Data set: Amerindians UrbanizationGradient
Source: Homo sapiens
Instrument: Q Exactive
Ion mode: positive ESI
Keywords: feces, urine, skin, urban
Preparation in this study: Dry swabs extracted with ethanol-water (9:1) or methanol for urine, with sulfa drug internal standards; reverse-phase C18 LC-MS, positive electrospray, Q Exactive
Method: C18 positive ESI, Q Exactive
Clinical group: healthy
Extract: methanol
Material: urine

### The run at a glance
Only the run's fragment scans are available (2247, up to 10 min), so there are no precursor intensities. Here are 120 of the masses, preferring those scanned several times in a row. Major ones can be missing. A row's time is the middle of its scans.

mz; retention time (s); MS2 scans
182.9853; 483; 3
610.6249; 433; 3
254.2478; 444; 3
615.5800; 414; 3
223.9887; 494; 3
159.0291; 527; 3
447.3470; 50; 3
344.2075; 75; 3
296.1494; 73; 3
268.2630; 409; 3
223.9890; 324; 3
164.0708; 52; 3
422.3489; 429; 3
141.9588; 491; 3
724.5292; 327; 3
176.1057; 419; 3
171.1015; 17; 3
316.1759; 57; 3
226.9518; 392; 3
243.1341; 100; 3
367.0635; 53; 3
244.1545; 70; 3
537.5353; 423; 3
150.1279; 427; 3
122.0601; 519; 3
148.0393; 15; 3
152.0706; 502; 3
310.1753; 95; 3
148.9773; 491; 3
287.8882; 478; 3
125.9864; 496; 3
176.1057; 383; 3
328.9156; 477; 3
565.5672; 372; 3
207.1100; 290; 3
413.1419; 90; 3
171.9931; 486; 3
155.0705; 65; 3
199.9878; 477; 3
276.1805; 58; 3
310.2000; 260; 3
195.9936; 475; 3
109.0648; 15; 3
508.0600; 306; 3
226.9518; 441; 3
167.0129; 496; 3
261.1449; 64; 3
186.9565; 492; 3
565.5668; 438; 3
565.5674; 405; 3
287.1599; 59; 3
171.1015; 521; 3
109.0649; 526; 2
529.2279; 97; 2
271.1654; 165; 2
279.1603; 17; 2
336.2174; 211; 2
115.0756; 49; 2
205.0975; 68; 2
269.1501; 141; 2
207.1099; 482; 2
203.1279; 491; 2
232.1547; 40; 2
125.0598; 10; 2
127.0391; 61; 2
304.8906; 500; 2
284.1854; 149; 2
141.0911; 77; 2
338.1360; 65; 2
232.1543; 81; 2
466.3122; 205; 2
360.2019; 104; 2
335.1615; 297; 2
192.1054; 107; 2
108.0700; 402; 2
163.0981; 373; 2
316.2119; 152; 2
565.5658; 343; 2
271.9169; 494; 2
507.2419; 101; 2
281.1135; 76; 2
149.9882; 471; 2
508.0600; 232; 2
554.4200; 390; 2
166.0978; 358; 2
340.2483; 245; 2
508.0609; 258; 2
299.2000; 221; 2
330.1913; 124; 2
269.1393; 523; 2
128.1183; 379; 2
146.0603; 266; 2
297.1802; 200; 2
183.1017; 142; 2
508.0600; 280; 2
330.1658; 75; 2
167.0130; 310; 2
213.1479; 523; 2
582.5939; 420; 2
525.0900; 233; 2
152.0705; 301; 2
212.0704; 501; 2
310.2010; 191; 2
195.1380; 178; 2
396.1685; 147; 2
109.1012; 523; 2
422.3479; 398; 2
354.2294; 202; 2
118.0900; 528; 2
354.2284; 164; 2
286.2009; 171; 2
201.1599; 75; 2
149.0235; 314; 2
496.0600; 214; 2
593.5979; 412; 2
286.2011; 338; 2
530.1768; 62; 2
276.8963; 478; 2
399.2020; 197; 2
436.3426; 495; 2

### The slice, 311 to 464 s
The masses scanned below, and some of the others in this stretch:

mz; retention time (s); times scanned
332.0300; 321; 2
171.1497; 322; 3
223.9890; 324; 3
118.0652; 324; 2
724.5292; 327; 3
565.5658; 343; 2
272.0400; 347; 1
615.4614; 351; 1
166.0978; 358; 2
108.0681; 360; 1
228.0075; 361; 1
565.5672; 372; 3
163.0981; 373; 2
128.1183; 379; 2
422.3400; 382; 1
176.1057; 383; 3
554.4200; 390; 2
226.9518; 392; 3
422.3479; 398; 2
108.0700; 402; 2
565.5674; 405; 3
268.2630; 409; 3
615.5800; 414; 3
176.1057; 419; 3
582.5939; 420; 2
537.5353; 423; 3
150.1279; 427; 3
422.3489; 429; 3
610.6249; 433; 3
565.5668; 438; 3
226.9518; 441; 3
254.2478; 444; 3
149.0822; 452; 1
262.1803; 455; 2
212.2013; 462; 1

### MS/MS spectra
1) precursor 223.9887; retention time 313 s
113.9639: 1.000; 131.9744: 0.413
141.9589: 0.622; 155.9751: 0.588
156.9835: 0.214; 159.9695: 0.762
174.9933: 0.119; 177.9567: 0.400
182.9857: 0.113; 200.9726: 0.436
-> Likely inorganic or metal-containing ion.

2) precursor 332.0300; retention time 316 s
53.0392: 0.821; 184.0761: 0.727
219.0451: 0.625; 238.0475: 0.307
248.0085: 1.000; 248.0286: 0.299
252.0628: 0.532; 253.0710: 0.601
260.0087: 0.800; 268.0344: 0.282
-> Precursor loses HPO3 to 252.0628. Low-mass fragments fit 53.0392 C4H5+. Ranked ion formulas (unconfirmed): C14H10ClF3NO3+, score 0.10. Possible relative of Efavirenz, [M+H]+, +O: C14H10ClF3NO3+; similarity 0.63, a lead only.

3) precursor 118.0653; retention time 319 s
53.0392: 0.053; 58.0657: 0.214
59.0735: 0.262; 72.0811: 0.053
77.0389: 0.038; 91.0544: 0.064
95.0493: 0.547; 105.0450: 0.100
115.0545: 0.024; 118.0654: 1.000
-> The ion is C8H8N+.

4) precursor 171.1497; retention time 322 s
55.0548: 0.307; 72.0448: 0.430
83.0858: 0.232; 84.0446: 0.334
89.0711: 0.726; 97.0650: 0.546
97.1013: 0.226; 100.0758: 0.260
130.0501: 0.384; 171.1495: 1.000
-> Tentative composition C9H19N2O+.
Peak assignments:
- m/z 55.0548 C4H7+
- m/z 72.0448 C3H6NO+ (C6H13N lost)
- m/z 83.0858 C6H11+ (C3H8N2O lost)
- m/z 84.0446 C4H6NO+ (C5H13N lost)
- m/z 89.0711 C3H9N2O+ (C6H10 lost)
- m/z 97.0650 C6H9O+ (C3H10N2 lost)
- m/z 97.1013 C7H13+ (C2H6N2O lost)
- m/z 100.0758 C5H10NO+ (C4H9N lost)
- m/z 171.1495 C9H19N2O+ precursor

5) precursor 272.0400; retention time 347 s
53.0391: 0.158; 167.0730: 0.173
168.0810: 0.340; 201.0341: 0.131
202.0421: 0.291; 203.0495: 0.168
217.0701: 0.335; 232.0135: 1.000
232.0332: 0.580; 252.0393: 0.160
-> Low-mass fragments fit 53.0391 C4H5+.

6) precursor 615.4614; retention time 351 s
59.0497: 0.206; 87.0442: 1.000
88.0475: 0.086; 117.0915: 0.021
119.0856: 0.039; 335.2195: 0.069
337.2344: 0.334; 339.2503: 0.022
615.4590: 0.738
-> Tentative composition C36H64NaO6+.
Peak assignments:
- m/z 59.0497 C3H7O+
- m/z 87.0442 C4H7O2+
- m/z 335.2195 C18H32NaO4+
- m/z 337.2344 C18H34NaO4+
- m/z 615.4590 C36H64NaO6+ precursor

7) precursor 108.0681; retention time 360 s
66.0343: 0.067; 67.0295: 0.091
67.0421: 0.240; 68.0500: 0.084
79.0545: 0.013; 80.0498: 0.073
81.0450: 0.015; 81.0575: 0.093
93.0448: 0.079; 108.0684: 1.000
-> Precursor loses HCN to 81.0575. Low-mass fragments fit 93.0448 C5H5N2+, 81.0450 C4H5N2+, 80.0498 C5H6N+, 79.0545 C6H7+, 68.0500 C4H6N+, 67.0295 C3H3N2+, 66.0343 C4H4N+.

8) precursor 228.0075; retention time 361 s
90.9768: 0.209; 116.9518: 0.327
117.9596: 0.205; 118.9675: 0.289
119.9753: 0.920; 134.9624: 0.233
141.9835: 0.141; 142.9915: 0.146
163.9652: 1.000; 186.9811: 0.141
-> Likely inorganic or metal-containing ion.

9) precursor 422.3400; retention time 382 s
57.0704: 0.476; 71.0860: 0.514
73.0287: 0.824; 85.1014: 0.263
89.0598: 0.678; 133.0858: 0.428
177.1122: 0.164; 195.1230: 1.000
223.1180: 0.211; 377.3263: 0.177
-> Tentative composition C24H49KNO2+. This ion alone may not settle the call.
Peak assignments:
- m/z 57.0704 C4H9+
- m/z 71.0860 C5H11+
- m/z 73.0287 C3H5O2+
- m/z 85.1014 C6H13+

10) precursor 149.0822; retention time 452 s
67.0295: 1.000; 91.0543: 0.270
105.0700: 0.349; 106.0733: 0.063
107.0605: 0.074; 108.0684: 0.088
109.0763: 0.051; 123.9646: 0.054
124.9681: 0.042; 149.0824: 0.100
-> The ion is C7H9N4+.
Structure candidates for C7H8N4 [M+H]+, most likely first:
- 44% (2,6-dimethylpyrimidin-4-yl)cyanamide, Cc1cc(NC#N)nc(C)n1
- 12% (4,6-Dimethylpyrimidin-2-yl)cyanamide, Cc1cc(C)nc(NC#N)n1
- 9% 5,7-dimethyl-[1,2,4]triazolo[1,5-a]pyrimidine, Cc1cc(C)n2ncnc2n1
- 35% none of these
Peak assignments:
- m/z 67.0295 C3H3N2+ (C4H6N2 lost)
- m/z 107.0605 C6H7N2+ (CH2N2 lost)
- m/z 109.0763 C6H9N2+ (CN2 lost)
- m/z 149.0824 C7H9N4+ precursor

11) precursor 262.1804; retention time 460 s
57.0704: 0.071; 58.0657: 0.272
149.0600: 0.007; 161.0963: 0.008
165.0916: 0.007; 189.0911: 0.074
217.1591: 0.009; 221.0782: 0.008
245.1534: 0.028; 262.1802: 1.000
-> The ion is C16H24NO2+.
Peak assignments:
- m/z 57.0704 C4H9+
- m/z 58.0657 C3H8N+
- m/z 189.0911 C12H13O2+ (C4H11N lost)
- m/z 245.1534 C16H21O2+ (NH3 lost)
- m/z 262.1802 C16H24NO2+ precursor

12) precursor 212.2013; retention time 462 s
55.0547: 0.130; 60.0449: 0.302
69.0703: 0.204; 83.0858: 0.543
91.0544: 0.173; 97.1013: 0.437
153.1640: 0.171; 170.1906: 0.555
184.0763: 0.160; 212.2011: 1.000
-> The ion is C13H26NO+.
Peak assignments:
- m/z 55.0547 C4H7+
- m/z 60.0449 C2H6NO+
- m/z 69.0703 C5H9+
- m/z 83.0858 C6H11+
- m/z 91.0544 C7H7+
- m/z 97.1013 C7H13+
- m/z 153.1640 C11H21+ (C2H5NO lost)
- m/z 170.1906 C11H24N+ (C2H2O lost)
- m/z 212.2011 C13H26NO+ precursor

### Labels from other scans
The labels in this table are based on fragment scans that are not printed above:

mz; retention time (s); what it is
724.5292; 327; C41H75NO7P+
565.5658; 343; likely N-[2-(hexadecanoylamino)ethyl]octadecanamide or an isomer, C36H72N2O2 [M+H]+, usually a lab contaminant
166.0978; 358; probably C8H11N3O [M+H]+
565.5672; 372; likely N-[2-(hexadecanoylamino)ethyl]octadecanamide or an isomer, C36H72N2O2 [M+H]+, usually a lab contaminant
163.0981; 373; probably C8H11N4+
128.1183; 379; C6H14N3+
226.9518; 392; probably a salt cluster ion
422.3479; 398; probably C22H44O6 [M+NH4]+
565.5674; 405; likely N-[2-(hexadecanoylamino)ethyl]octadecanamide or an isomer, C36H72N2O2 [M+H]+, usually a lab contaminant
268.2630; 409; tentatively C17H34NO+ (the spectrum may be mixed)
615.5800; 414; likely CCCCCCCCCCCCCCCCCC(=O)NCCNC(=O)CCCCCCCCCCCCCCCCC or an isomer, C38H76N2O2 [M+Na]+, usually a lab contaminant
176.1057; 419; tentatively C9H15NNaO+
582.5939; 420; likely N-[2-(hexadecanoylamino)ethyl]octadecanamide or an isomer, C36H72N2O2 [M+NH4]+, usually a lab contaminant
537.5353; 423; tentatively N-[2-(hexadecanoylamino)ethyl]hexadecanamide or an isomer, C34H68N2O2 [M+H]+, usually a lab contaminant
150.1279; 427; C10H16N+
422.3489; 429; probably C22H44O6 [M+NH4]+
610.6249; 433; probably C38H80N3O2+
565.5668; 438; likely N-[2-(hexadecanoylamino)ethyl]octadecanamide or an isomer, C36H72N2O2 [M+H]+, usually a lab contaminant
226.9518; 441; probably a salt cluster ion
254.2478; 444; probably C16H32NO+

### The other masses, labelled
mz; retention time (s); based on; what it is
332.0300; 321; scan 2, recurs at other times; no label (perhaps background, or a peak's tail)
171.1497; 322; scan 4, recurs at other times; tentatively C9H19N2O+ (perhaps background, or a peak's tail)
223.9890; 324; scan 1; probably an inorganic or metal-containing ion
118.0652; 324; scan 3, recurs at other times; probably C8H8N+ (perhaps background, or a peak's tail)
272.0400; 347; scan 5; no label
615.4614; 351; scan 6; tentatively C36H64NaO6+
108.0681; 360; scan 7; no label
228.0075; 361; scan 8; probably an inorganic or metal-containing ion
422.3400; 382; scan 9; tentatively C24H49KNO2+
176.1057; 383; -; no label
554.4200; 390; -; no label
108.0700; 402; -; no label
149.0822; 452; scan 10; C7H9N4+
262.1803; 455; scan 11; C16H24NO2+
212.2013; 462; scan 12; C13H26NO+